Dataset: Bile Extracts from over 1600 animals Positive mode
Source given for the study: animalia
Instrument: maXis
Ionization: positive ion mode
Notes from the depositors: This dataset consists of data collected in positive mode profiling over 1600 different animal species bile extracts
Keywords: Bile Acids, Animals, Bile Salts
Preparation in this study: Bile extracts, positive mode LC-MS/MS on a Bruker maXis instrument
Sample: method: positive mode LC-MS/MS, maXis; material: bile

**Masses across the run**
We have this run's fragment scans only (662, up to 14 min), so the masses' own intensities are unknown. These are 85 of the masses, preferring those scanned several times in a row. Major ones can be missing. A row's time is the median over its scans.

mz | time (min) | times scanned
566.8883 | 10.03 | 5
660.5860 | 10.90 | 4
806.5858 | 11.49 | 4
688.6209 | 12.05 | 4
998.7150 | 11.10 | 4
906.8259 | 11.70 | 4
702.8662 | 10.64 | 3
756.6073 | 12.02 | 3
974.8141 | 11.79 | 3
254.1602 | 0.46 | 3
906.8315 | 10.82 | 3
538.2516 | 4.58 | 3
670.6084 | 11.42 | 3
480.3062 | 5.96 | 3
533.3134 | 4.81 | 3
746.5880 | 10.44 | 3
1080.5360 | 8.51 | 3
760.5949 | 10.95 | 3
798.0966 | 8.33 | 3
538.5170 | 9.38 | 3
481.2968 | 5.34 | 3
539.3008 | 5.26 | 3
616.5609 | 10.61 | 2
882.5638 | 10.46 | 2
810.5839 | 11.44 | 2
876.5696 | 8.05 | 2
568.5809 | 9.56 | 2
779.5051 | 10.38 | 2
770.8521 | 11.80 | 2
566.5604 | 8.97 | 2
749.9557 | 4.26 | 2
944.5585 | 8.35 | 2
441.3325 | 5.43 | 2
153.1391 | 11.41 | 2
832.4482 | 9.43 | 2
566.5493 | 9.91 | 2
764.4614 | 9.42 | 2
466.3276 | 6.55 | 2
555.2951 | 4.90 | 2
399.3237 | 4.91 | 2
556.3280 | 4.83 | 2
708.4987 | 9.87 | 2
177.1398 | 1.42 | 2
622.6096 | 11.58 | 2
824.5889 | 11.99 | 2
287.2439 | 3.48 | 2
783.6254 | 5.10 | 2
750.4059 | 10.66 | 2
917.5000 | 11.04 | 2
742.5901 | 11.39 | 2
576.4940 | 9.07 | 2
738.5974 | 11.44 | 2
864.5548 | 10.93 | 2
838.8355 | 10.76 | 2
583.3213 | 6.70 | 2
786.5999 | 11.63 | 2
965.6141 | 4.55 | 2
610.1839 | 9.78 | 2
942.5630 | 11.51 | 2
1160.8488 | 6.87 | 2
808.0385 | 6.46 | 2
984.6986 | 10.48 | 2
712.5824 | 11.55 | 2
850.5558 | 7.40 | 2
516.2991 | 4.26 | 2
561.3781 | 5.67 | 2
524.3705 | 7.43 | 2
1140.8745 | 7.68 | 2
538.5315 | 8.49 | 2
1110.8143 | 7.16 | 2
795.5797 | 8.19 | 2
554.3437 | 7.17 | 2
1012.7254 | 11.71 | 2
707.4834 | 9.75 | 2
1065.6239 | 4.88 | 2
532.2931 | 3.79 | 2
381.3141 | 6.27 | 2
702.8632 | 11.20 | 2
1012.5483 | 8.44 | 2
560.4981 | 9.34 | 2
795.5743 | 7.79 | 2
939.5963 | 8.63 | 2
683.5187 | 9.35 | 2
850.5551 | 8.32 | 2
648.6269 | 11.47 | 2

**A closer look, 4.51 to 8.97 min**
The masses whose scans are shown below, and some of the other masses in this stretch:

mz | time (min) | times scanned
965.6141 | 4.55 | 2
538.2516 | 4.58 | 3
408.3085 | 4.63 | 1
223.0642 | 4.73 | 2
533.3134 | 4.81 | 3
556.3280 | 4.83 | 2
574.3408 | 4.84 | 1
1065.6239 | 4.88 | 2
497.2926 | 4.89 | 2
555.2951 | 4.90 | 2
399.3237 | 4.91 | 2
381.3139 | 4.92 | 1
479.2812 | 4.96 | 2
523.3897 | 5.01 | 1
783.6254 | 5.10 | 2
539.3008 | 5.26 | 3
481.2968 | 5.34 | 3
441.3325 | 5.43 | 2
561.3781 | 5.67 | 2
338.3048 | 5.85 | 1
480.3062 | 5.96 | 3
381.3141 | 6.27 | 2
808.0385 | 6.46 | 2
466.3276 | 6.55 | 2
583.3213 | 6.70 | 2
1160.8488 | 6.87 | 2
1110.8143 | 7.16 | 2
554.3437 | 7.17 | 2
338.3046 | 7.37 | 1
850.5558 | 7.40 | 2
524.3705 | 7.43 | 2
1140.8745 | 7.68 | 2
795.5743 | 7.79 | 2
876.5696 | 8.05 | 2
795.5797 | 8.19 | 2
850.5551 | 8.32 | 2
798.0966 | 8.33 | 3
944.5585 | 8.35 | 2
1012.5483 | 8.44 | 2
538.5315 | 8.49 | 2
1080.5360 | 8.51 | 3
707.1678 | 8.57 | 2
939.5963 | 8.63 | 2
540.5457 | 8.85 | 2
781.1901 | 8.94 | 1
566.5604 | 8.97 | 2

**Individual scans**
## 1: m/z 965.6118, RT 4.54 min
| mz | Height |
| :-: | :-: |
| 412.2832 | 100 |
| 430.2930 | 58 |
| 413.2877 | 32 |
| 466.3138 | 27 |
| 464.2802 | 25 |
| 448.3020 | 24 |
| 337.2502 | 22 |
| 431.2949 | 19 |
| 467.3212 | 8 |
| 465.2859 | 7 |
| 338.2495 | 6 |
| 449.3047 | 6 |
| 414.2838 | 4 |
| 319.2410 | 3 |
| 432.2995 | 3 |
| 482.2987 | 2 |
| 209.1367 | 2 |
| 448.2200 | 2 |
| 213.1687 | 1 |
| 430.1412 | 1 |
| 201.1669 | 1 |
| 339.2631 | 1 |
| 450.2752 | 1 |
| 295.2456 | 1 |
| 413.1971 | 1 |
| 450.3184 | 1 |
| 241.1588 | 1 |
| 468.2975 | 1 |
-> C54H93O10S2+; most likely C27H46O5S as [2M+H]+. No structure assigned. This ion alone may not settle the call. Estimated probability 0.73.
Fragment ions:
  337.2502: C24H33O+

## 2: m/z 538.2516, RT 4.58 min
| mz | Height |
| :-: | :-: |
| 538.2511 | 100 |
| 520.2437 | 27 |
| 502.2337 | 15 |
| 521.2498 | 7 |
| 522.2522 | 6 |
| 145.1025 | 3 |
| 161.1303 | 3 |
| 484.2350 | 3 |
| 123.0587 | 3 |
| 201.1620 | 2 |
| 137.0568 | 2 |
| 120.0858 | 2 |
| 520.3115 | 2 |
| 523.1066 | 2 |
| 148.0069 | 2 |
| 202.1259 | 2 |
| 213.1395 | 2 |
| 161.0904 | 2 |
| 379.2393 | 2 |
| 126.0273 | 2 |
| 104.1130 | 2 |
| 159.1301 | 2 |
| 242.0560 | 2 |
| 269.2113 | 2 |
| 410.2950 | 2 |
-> Mass differences fit H2O to 520.2437, 2 H2O to 502.2337. Formula: undetermined. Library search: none.

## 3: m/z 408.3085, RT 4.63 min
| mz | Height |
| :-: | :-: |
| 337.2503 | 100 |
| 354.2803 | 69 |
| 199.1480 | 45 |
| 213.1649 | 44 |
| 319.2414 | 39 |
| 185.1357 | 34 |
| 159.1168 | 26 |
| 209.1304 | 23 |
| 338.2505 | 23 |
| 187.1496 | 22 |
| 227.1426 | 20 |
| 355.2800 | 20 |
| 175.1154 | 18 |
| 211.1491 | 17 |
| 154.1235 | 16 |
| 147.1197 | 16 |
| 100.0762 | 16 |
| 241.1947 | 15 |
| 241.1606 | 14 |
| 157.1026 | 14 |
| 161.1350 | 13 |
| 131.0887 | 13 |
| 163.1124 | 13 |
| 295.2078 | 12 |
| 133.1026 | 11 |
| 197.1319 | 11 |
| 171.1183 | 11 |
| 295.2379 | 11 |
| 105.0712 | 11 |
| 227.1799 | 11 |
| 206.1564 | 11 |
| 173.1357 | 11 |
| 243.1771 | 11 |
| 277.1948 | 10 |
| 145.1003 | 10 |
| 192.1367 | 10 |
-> C24H42NO4+; most likely C24H41NO4 as [M+H]+. No structure assigned. Estimated probability 0.88.
Fragment ions:
  100.0762: C5H10NO+
  145.1003: C11H13+
  154.1235: C9H16NO+
  159.1168: C12H15+
  163.1124: C11H15O+
  197.1319: C15H17+
  199.1480: C15H19+
  211.1491: C16H19+
  213.1649: C16H21+
  277.1948: C21H25+
  295.2078: C21H27O+
  319.2414: C24H31+
  337.2503: C24H33O+
  354.2803: C24H36NO+ loss of 3 H2O
Candidates for C24H41NO4 [M+H]+, with the chance of each:
  CC(CCC(N)=O)C1CCC2C3C(O)CC4CC(O)CCC4(C)C3CC(O)C12C, p=45%
  CC(CCC(=O)O)C1CCC2C3C(O)CC4CC(N)CCC4(C)C3CC(O)C12C, p=5%
  something else, p=50%

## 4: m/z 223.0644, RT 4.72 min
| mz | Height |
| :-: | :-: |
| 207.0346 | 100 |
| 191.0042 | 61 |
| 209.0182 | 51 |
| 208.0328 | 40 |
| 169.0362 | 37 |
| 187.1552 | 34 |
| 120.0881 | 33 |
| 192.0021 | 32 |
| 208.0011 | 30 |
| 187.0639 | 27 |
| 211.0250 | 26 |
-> Reads as metal adduct ion. Estimated probability 0.67.

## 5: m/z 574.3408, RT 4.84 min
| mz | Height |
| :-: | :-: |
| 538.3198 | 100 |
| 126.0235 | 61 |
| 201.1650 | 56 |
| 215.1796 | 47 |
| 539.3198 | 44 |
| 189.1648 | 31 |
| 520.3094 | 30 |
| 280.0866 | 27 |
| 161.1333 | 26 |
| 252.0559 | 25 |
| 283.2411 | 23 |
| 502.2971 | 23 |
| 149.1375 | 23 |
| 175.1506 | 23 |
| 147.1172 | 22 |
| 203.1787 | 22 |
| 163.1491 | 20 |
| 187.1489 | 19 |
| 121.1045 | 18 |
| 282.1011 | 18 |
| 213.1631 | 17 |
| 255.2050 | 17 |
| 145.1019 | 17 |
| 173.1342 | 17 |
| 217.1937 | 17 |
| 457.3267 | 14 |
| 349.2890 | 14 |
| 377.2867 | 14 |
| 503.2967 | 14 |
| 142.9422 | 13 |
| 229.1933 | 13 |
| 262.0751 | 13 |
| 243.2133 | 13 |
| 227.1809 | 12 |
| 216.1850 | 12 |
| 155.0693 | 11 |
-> Likely CC(CCC(O)C(C)C(=O)NCCS(=O)(=O)O)C1CCC2C3C(O)CC4CC(O)CCC4(C)C3CC(O)C12C or a close isomer (C29H51NO8S, [M+H]+). A better scan would help confirm this. Estimated probability 0.80.
Fragment ions:
  145.1019: C11H13+
  147.1172: C11H15+
  155.0693: C8H11O3+
  161.1333: C12H17+
  163.1491: C12H19+
  175.1506: C10H23S+
  187.1489: C14H19+
  189.1648: C14H21+
  201.1650: C15H21+
  203.1787: C15H23+
  213.1631: C16H21+
  215.1796: C16H23+
  217.1937: C16H25+
  227.1809: C17H23+
  229.1933: C17H25+
  243.2133: C15H31S+
  262.0751: C10H16NO5S+
  280.0866: C10H18NO6S+
  282.1011: C10H20NO6S+
  283.2411: C21H31+
  349.2890: C26H37+
  502.2971: C29H44NO4S+
  520.3094: C29H46NO5S+ loss of 3 H2O
  538.3198: C29H48NO6S+ loss of 2 H2O
Candidates for C29H51NO8S [M+H]+, with the chance of each:
  CC(CCC(O)C(C)C(=O)NCCS(=O)(=O)O)C1CCC2C3C(O)CC4CC(O)CCC4(C)C3CC(O)C12C, p=24%
  something else, p=76%

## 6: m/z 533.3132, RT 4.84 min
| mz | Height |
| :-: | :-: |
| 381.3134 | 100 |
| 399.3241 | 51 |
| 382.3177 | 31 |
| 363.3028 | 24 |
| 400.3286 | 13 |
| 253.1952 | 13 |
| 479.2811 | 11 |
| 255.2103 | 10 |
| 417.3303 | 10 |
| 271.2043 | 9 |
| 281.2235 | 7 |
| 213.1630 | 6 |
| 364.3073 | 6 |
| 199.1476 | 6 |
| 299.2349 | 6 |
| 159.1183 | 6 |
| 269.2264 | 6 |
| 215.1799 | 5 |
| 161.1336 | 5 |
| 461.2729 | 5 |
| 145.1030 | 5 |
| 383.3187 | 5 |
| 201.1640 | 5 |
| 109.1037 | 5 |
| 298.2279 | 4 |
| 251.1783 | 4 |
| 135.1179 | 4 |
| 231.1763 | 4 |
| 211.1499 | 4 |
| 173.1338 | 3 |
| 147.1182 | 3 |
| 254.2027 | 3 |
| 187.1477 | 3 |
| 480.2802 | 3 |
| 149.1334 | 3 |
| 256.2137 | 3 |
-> Composition C27H49O8S+; not identified further. Some main peaks are unassigned, so the spectrum may be mixed.

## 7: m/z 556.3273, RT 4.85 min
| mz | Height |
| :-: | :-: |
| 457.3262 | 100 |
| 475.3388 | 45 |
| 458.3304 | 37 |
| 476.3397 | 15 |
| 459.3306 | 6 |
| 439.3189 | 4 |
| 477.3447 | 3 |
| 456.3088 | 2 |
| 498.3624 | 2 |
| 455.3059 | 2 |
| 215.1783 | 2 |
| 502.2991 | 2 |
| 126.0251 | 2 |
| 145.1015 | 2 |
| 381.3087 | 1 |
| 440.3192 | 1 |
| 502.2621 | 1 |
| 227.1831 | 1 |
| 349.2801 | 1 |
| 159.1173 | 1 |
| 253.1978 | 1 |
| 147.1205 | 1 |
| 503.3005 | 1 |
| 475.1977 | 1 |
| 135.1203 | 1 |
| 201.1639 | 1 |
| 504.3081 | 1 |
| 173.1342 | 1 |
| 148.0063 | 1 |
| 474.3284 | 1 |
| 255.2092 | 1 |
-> Composition C29H50NO7S+; not identified further. A better scan would help confirm this.

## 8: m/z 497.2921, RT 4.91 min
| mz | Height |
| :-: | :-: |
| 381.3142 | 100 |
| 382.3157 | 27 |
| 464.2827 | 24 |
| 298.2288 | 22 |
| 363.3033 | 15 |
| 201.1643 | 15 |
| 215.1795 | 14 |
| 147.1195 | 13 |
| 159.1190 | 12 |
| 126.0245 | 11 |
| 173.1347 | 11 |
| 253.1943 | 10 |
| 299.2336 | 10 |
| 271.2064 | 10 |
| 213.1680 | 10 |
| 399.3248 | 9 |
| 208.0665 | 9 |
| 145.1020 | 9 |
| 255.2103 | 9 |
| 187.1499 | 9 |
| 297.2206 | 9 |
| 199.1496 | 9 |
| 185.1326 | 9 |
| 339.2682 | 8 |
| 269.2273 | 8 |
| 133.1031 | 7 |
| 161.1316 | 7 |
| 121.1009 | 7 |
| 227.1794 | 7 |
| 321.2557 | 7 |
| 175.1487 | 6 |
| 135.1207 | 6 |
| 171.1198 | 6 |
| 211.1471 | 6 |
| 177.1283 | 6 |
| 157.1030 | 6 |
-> Composition C27H45O6S+; not identified further. Some main peaks are unassigned, so the spectrum may be mixed.

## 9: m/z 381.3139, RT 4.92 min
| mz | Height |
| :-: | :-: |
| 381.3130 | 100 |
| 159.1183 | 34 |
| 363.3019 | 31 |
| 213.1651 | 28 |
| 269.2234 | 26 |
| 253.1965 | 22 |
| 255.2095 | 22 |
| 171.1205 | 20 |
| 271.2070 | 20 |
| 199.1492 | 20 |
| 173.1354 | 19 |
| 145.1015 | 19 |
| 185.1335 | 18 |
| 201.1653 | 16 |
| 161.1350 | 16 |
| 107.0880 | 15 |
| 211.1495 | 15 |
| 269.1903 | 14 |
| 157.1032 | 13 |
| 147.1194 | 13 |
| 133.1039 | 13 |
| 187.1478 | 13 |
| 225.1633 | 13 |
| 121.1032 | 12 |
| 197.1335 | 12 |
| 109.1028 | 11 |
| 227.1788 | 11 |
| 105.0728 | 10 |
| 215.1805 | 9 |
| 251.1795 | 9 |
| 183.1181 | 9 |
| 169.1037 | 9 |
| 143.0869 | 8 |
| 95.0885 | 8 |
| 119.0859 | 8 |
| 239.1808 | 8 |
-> Composition C27H41O+; not identified further. Estimated probability 0.97.
Fragment ions:
  119.0859: C9H11+
  145.1015: C11H13+
  183.1181: C14H15+ loss of C13H26O
  185.1335: C14H17+ loss of C13H24O
  187.1478: C14H19+ loss of C13H22O
  197.1335: C15H17+ loss of C12H24O
  199.1492: C15H19+ loss of C12H22O
  211.1495: C16H19+ loss of C11H22O
  213.1651: C16H21+ loss of C11H20O
  215.1805: C16H23+ loss of C11H18O
  225.1633: C17H21+ loss of C10H20O
  227.1788: C17H23+ loss of C10H18O
  239.1808: C18H23+ loss of C9H18O
  251.1795: C19H23+ loss of C8H18O
  253.1965: C19H25+ loss of C8H16O
  255.2095: C19H27+ loss of C8H14O
  269.1903: C19H25O+ loss of C8H16
  271.2070: C19H27O+ loss of C8H14
  363.3019: C27H39+ loss of H2O
  381.3130: precursor

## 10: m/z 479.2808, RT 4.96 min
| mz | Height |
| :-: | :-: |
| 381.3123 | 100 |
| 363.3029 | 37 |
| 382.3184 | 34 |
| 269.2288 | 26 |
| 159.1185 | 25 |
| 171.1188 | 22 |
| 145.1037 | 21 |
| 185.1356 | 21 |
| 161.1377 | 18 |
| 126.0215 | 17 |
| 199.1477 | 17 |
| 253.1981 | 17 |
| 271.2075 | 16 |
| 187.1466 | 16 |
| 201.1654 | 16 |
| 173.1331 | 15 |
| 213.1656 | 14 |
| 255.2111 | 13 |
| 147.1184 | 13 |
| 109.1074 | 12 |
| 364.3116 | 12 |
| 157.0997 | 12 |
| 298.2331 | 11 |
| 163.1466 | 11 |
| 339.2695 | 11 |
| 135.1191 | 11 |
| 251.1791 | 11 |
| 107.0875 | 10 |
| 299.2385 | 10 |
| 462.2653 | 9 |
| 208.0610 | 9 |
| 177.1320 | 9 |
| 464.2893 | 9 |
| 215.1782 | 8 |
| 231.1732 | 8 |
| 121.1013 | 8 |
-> Tentative composition C27H43O5S+. Estimated probability 0.52.
Fragment ions:
  121.1013: C9H13+
  145.1037: C8H17S+
  173.1331: C13H17+
  177.1320: C9H21OS+
  185.1356: C11H21S+
  187.1466: C14H19+
  199.1477: C15H19+
  213.1656: C13H25S+
  215.1782: C16H23+
  231.1732: C16H23O+
  251.1791: C19H23+
  253.1981: C16H29S+
  255.2111: C19H27+
  269.2288: C17H33S+
  381.3123: C27H41O+ loss of H2O4S

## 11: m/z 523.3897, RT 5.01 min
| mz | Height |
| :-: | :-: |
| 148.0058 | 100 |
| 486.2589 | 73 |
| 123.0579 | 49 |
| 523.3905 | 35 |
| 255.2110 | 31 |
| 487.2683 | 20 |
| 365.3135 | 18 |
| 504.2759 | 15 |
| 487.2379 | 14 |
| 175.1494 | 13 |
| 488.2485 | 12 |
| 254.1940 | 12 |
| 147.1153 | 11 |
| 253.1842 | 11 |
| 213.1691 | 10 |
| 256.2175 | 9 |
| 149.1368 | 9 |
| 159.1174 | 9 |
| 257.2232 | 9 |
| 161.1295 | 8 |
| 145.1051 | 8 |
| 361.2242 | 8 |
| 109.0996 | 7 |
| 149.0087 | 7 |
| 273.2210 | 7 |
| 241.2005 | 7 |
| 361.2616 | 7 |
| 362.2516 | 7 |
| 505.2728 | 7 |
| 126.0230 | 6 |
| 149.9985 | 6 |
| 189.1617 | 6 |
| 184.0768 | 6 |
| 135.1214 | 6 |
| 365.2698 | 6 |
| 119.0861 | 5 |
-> By mass alone: 159.1174 C12H15+, 119.0861 C9H11+. Formula: undetermined. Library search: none.

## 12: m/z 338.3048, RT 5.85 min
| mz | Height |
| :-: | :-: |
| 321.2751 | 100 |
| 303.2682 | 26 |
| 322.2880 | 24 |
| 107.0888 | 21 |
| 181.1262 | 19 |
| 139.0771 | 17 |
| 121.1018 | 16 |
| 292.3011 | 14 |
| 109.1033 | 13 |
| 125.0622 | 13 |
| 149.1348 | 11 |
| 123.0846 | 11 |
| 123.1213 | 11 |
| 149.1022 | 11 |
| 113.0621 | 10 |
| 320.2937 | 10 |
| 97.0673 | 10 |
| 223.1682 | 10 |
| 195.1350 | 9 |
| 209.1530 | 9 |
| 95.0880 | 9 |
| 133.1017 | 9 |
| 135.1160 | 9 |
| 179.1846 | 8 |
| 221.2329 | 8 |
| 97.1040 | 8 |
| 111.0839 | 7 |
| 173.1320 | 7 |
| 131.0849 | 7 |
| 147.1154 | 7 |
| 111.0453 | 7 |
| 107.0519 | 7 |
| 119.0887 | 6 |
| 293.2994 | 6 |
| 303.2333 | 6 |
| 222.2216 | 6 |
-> Composition C21H40NO2+; not identified further.

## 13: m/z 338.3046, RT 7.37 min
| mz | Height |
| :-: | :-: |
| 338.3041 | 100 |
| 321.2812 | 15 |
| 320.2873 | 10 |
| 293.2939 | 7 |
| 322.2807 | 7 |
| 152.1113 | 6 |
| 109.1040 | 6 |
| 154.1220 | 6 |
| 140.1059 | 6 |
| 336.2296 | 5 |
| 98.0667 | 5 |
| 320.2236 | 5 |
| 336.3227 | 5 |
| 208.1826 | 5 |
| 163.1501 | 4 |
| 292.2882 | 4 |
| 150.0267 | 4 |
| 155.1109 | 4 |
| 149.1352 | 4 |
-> Tentative composition C21H40NO2+.

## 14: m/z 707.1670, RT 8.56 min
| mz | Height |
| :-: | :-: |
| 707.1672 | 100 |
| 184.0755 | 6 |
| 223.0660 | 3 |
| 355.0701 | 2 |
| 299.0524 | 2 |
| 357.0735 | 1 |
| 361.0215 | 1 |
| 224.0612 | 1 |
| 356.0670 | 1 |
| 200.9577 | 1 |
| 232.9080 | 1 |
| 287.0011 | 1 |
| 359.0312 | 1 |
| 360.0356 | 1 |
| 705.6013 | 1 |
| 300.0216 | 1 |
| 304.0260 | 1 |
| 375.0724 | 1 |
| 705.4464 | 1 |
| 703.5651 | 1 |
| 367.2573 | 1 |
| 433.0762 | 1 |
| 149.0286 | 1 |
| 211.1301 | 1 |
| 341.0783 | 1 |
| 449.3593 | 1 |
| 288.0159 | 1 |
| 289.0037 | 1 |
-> Reads as siloxane background ion. A better scan would help confirm this. Estimated probability 0.93.

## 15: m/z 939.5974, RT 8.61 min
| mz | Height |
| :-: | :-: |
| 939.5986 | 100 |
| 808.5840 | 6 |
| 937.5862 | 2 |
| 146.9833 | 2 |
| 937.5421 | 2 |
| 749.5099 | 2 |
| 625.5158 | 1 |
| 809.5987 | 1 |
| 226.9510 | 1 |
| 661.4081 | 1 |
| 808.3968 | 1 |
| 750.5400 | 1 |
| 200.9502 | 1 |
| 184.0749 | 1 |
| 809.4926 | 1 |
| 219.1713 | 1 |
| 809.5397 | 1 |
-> A weak lead: PI 40:3, C49H89O13P, [M+Na]+. A better scan would help confirm this. Estimated probability 0.68.
Fragment ions:
  146.9833: C4H4O4P+
  219.1713: C13H24NaO+
  809.4926: C42H75NaO11P+ loss of C7H14O2
  939.5986: precursor

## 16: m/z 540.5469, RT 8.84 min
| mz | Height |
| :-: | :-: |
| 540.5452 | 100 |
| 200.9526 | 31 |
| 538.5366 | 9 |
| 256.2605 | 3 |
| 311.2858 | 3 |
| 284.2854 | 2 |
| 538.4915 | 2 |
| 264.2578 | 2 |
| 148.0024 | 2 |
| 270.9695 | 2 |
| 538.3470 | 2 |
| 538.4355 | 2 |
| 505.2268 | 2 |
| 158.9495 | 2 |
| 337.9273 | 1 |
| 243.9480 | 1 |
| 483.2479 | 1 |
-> Reads as inorganic or metal-containing ion. Estimated probability 0.80.

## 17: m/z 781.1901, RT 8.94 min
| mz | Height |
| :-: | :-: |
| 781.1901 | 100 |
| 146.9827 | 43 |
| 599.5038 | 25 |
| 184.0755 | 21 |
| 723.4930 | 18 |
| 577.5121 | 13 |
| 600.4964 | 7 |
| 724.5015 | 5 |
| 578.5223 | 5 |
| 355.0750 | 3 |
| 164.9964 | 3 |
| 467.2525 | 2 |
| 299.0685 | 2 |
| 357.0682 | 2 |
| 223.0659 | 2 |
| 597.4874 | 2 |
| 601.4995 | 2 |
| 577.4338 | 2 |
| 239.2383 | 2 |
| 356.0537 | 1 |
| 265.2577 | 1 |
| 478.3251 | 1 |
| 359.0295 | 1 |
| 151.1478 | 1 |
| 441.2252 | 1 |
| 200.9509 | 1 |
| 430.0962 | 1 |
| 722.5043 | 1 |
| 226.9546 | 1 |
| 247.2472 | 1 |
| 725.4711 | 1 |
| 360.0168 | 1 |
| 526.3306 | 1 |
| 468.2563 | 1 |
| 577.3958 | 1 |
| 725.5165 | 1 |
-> Reads as siloxane background ion. A better scan would help confirm this. Estimated probability 0.93.

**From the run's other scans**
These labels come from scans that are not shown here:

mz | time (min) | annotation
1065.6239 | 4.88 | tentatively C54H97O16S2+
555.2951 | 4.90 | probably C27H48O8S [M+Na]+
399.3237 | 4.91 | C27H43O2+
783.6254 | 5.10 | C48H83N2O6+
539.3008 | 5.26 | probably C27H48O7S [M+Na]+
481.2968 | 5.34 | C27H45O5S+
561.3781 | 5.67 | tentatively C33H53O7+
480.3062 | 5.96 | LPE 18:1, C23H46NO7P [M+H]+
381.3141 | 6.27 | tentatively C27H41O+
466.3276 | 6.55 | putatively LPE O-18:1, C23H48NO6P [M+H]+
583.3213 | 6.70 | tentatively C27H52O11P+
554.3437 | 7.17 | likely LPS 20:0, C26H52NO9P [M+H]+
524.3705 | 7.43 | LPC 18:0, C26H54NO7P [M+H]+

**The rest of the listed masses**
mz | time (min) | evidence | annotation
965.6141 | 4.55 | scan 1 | probably C27H46O5S [2M+H]+
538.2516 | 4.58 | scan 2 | unassigned
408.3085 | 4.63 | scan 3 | probably C24H41NO4 [M+H]+
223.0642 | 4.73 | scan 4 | probably a metal adduct ion
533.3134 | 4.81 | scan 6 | probably C27H49O8S+ (the spectrum may be mixed)
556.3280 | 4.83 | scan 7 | probably C29H50NO7S+
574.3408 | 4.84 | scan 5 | likely CC(CCC(O)C(C)C(=O)NCCS(=O)(=O)O)C1CCC2C3C(O)CC4CC(O)CCC4(C)C3CC(O)C12C or an isomer, C29H51NO8S [M+H]+
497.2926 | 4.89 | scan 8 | probably C27H45O6S+ (the spectrum may be mixed)
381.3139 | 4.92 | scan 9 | C27H41O+
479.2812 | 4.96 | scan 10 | tentatively C27H43O5S+
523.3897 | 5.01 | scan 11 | unassigned
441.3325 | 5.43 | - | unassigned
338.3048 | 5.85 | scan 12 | probably C21H40NO2+
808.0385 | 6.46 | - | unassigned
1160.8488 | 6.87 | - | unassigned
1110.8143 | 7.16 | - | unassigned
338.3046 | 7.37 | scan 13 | tentatively C21H40NO2+
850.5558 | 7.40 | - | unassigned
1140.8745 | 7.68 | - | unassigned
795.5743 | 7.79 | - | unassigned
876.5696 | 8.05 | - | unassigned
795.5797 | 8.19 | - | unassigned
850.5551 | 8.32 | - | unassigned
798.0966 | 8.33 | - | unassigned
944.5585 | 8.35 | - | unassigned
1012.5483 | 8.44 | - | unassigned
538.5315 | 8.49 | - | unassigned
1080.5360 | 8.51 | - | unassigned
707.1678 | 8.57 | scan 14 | probably a siloxane background ion
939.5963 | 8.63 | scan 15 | tentatively PI 40:3, C49H89O13P [M+Na]+
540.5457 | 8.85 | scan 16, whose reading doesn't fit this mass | unassigned
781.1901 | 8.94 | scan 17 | probably a siloxane background ion
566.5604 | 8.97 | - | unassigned